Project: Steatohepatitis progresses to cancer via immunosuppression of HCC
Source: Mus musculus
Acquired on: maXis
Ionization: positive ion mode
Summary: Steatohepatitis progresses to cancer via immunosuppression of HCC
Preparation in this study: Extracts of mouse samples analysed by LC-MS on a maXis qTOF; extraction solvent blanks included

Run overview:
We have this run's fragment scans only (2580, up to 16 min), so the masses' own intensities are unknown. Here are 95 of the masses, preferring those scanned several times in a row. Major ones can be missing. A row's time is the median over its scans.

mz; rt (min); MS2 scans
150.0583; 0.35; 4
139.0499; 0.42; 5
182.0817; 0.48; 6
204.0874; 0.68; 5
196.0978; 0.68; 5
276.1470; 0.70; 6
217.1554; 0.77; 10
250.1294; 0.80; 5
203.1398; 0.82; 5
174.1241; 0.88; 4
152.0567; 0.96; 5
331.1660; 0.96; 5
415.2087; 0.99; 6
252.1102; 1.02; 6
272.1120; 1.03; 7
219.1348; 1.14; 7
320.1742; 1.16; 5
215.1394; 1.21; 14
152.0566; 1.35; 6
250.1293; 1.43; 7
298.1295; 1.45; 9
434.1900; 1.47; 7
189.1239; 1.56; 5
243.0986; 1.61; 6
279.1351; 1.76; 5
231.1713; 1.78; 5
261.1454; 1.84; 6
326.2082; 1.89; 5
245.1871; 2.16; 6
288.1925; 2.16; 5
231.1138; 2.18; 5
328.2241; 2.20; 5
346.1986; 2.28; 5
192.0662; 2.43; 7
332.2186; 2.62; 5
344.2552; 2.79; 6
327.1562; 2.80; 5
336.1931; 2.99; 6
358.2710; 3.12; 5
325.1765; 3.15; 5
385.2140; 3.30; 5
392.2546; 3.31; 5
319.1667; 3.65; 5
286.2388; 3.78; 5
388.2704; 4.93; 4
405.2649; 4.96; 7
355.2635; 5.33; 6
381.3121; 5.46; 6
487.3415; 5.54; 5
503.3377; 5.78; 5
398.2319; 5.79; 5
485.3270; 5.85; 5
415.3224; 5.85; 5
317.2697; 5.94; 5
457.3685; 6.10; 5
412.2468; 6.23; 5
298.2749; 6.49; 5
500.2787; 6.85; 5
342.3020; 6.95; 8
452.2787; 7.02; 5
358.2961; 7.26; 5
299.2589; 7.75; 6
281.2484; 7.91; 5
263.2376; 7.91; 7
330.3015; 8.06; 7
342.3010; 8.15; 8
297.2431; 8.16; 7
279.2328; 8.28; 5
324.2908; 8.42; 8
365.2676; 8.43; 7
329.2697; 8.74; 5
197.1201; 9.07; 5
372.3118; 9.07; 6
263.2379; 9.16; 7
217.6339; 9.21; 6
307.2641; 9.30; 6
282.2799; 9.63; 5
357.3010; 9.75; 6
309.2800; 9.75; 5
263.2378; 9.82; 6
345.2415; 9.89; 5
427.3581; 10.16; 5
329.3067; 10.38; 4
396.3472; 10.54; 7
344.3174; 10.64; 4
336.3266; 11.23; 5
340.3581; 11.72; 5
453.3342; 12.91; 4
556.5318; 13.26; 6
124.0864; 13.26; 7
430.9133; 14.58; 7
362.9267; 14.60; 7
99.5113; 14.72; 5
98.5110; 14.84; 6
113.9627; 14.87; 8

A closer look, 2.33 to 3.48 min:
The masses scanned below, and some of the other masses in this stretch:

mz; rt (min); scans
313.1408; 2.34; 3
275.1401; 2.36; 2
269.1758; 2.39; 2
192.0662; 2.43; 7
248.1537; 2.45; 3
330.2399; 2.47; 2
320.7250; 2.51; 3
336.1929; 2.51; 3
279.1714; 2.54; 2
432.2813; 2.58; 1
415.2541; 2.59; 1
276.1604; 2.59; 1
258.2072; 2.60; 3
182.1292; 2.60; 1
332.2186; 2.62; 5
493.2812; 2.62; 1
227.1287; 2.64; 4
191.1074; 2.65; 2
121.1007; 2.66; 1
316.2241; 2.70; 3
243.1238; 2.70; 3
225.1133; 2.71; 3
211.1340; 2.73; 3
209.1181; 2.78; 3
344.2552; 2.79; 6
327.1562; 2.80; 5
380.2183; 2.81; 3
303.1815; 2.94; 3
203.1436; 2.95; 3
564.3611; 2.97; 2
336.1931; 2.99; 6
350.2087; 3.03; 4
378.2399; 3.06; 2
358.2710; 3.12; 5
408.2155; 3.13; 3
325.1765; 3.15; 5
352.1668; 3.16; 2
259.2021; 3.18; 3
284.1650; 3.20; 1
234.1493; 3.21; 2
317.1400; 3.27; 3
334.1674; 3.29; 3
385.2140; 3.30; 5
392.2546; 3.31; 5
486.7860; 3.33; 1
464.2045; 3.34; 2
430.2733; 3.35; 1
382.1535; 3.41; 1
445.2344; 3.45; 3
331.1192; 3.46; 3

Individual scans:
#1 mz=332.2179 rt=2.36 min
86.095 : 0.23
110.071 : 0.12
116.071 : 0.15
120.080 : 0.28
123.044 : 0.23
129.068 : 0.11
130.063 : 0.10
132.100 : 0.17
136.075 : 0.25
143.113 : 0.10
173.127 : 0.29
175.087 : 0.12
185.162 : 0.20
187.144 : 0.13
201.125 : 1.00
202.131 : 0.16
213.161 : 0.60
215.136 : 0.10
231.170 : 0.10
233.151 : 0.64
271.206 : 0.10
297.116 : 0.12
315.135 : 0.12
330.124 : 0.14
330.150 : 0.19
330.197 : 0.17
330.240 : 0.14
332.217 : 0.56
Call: Likely formula C15H29N3O5 ([M+H]+, ion C15H30N3O5+). This scan alone may not settle the call. Estimated probability 0.84.

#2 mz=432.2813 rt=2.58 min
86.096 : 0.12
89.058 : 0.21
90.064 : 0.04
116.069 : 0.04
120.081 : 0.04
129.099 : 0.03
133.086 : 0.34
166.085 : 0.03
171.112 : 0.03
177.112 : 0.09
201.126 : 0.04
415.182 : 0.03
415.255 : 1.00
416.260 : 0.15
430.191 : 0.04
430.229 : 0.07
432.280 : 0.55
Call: Neutral losses: NH3 to 415.255. Likely Nonaethylene glycol, OCCOCCOCCOCCOCCOCCOCCOCCOCCO (C18H38O10, [M+NH4]+). Estimated probability 0.82. Likely class: Organooxygen compounds.
Structure candidates for C18H38O10 [M+NH4]+, most likely first: Nonaethylene glycol, OCCOCCOCCOCCOCCOCCOCCOCCOCCO, p=0.82 | not listed, p=0.18

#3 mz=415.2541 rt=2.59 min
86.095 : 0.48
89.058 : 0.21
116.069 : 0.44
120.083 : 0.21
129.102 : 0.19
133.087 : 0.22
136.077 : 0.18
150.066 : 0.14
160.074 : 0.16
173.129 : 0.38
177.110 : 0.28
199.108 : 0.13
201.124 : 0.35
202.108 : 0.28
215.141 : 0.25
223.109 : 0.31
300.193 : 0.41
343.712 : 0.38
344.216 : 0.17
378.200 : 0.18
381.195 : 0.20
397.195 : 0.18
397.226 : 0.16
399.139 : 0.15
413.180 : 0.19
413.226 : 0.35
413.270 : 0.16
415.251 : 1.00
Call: Comes out with scan 2, and together they fit one molecule, C18H38O10, as [M+NH4]+ there and [M+H]+ here. Going by this scan only: By mass alone: 133.087 C6H13O3+. Possible markers: 133.087 (polyethylene glycol unit).

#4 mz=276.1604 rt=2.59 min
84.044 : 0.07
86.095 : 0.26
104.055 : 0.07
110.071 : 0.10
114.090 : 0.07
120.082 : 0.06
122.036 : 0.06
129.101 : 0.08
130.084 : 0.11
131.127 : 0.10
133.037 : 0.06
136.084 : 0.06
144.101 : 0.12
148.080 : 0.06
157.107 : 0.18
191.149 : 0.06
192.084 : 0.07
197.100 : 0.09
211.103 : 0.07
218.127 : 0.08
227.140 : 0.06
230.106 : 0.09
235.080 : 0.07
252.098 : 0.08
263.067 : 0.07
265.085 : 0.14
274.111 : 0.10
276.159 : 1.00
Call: Ion formula probably C16H22NO3+.

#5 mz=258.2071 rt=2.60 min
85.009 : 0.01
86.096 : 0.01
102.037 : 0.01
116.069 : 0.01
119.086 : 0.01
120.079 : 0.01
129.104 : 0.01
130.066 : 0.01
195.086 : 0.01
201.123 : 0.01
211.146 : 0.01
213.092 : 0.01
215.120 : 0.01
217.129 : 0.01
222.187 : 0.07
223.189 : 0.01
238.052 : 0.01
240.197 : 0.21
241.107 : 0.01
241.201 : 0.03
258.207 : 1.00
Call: Neutral losses: H2O to 240.197. Likely formula C14H27NO3 ([M+H]+, ion C14H28NO3+). Estimated probability 0.82.

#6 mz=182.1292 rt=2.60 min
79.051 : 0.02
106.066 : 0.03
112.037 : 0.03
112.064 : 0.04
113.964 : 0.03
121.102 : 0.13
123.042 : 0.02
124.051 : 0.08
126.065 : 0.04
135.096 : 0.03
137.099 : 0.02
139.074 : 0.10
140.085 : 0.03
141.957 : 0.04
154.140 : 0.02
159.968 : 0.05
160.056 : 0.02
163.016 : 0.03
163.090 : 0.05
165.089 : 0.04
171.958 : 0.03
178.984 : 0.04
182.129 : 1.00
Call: Ion formula probably C9H16N3O+. May be an in-source fragment.

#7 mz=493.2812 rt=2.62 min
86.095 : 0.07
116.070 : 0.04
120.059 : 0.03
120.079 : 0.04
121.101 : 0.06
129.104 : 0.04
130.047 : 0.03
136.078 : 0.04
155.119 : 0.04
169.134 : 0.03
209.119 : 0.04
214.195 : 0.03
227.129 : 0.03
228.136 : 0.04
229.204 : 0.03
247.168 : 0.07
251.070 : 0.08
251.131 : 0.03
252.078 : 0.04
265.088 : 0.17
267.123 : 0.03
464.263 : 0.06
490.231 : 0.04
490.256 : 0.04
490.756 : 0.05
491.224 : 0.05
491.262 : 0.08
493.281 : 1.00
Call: By mass alone: 169.134 C9H17N2O+, 155.119 C8H15N2O+, 121.101 C9H13+, 116.070 C5H10NO2+.

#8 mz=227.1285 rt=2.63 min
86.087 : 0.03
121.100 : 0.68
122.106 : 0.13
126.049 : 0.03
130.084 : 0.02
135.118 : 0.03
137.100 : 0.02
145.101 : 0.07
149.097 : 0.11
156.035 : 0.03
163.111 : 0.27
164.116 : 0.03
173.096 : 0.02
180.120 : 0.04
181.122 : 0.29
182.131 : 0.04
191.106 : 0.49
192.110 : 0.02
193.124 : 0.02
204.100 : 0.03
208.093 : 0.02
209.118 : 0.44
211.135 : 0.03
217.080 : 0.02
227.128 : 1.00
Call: Neutral losses: H2O to 209.118, 2 H2O to 191.106, CH2O2 to 181.122, CH2O2 + H2O to 163.111. Likely formula C12H18O4 ([M+H]+, ion C12H19O4+). Estimated probability 0.90.
Structure candidates for C12H18O4 [M+H]+, most likely first: O=C(O)CC1CCC2C(CC(=O)O)CCC12, p=0.12 | 2-[3-(carboxymethyl)-2-bicyclo[2.2.2]octanyl]acetic acid, O=C(O)CC1C2CCC(CC2)C1CC(=O)O, p=0.06 | not listed, p=0.82

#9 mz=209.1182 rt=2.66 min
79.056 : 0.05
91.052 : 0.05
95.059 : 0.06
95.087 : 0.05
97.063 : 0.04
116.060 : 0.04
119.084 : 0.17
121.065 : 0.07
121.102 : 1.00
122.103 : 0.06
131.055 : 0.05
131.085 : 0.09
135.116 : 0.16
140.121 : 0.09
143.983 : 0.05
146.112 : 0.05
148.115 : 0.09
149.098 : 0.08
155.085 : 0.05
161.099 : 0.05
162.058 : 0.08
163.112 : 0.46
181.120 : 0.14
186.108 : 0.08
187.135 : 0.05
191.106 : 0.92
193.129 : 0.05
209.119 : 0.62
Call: Neutral losses: H2O to 191.106, CH2O2 to 163.112, C2H2O3 to 135.116. By mass alone: 135.116 C10H15+, 131.085 C10H11+, 121.102 C9H13+. Tentative formulas, best first: C12H17O3+ 0.96. Top candidate: [M+H]+ of C12H16O3. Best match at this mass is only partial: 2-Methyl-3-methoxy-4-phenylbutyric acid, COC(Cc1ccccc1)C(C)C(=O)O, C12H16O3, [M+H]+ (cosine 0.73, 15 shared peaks).

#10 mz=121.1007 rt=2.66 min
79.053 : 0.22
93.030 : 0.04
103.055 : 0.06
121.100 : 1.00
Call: Neutral losses: C3H6 to 79.053. Ion formula C9H13+; adduct and structure open. This scan alone may not settle the call.

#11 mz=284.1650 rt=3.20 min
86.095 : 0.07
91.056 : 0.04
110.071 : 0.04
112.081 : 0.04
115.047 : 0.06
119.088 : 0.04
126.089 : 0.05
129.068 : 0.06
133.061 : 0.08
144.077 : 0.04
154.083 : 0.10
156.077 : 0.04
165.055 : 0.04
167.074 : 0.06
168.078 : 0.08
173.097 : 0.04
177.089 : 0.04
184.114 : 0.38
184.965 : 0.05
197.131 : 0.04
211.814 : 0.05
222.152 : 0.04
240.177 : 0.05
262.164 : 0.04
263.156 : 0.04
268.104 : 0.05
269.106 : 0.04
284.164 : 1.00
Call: Ion formula probably C18H22NO2+.

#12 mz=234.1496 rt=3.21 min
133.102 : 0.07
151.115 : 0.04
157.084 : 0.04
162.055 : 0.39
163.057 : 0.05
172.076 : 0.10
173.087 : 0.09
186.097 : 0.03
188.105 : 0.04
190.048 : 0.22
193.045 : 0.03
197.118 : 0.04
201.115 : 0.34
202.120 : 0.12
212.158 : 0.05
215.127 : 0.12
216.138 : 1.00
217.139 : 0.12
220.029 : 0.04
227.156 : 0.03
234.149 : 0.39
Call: Ion formula C14H20NO2+; adduct and structure open. Estimated probability 1.00.

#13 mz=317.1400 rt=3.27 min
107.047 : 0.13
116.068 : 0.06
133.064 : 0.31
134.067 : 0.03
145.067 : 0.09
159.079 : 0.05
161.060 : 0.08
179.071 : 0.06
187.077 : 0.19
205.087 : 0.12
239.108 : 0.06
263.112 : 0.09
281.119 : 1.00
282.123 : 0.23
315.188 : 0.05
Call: Likely formula C18H20O5 ([M+H]+, ion C18H21O5+). Estimated probability 0.98.

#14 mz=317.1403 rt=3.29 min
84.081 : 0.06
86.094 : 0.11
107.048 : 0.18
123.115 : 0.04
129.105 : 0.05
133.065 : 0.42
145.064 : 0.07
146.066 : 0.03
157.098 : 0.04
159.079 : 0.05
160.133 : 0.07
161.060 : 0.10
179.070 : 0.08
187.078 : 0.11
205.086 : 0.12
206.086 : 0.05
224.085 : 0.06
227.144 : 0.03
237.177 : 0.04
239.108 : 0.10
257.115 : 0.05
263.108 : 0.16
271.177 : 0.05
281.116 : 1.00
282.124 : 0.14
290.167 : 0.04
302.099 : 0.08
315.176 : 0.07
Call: Likely formula C18H20O5 ([M+H]+, ion C18H21O5+). Estimated probability 0.95.

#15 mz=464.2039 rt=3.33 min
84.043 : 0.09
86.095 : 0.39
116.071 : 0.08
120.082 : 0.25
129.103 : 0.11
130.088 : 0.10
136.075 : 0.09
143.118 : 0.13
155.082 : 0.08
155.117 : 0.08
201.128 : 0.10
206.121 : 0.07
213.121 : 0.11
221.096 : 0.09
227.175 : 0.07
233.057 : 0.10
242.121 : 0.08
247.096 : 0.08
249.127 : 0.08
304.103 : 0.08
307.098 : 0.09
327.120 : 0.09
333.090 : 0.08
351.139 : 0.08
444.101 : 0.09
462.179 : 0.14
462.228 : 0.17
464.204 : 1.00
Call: By mass alone: 129.103 C6H13N2O+, 116.071 C5H10NO2+.

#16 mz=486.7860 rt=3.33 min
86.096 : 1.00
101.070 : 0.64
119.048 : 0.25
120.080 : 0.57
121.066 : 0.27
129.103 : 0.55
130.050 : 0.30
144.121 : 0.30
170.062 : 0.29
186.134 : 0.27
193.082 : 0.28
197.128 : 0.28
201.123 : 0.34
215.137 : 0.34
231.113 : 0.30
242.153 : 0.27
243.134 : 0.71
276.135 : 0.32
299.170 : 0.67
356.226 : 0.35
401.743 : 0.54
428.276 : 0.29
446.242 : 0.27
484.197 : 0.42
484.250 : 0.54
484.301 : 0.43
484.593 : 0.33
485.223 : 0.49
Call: By mass alone: 130.050 C5H8NO3+, 129.103 C6H13N2O+, 86.096 C5H12N+. Possible markers: 86.096 (leucine or isoleucine immonium).

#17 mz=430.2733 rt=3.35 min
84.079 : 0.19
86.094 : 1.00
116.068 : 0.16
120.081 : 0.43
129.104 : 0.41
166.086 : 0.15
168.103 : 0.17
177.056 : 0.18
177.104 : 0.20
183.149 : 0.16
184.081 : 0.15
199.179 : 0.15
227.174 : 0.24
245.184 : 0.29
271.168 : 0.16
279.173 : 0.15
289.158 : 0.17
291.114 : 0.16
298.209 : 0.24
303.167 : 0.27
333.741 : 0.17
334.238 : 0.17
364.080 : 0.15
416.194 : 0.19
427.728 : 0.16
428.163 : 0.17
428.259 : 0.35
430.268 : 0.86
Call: By mass alone: 120.081 C8H10N+. Possible markers: 120.081 (phenylalanine immonium).

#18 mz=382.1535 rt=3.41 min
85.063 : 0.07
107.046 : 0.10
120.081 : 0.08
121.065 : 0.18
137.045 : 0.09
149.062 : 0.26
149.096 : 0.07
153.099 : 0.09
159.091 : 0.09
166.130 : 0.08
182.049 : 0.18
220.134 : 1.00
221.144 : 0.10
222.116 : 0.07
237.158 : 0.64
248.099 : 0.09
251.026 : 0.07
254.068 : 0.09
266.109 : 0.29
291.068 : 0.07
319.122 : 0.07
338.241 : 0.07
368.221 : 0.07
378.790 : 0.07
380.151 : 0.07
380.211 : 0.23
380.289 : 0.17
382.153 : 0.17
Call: By mass alone: 159.091 C10H11N2+, 121.065 C8H9O+, 120.081 C8H10N+.

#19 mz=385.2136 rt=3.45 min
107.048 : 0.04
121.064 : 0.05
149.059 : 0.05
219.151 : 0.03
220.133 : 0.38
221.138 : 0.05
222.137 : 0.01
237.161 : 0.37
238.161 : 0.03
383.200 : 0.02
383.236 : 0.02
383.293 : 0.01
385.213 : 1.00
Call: Ion formula C22H29N2O4+; adduct and structure open. Estimated probability 0.99.

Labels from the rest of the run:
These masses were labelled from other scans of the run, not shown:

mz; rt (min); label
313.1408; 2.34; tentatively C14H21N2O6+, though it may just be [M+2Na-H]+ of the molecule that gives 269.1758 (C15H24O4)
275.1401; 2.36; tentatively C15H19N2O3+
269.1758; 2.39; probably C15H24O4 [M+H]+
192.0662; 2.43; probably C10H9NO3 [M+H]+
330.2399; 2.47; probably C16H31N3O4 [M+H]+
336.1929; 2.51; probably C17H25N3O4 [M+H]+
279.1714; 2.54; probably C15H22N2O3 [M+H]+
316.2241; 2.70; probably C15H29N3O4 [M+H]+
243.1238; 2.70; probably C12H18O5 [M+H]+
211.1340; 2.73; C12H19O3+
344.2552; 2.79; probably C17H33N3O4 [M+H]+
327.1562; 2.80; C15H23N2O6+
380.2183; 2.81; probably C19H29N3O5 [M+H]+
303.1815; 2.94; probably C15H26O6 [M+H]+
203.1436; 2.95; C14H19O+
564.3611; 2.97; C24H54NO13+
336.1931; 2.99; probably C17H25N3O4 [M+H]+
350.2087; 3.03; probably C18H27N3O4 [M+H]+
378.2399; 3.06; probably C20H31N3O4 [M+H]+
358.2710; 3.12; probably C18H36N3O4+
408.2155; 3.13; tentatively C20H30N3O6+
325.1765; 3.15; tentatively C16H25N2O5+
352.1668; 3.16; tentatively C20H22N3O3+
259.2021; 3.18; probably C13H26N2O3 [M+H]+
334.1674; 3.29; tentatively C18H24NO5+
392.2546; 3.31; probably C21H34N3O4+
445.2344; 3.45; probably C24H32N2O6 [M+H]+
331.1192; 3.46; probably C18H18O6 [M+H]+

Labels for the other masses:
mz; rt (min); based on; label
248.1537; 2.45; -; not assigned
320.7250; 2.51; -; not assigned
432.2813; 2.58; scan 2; likely Nonaethylene glycol, C18H38O10 [M+NH4]+, usually a lab contaminant
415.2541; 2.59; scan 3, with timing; probably [M+H]+ of the molecule that gives 432.2813 (likely Nonaethylene glycol), usually a lab contaminant
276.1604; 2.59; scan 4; tentatively C16H22NO3+
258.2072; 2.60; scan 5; probably C14H27NO3 [M+H]+
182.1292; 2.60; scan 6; tentatively C9H16N3O+
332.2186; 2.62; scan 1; probably C15H29N3O5 [M+H]+
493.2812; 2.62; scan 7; not assigned
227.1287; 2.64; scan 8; probably C12H18O4 [M+H]+
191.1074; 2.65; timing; probably [M+H-2H2O]+ of the molecule that gives 227.1287 (C12H18O4)
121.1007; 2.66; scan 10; probably C9H13+
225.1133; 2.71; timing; probably [M+H-H2O]+ of the molecule that gives 243.1238 (C12H18O5)
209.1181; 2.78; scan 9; not assigned
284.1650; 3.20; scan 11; tentatively C18H22NO2+
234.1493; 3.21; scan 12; C14H20NO2+
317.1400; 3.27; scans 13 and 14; probably C18H20O5 [M+H]+
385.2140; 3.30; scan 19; C22H29N2O4+
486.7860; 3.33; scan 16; not assigned
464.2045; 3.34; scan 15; not assigned
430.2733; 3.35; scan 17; not assigned
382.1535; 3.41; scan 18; not assigned

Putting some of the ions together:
- At 2.58 min, 2 masses probably come from one molecule, likely Nonaethylene glycol (C18H38O10), usually a lab contaminant: 432.2813 [M+NH4]+ and 415.2541 [M+H]+.
- At 2.64 min, 2 masses probably come from one molecule, C12H18O4: 227.1287 [M+H]+ and 191.1074 [M+H-2H2O]+.
- At 2.70 min, 2 masses probably come from one molecule, C12H18O5: 243.1238 [M+H]+ and 225.1133 [M+H-H2O]+.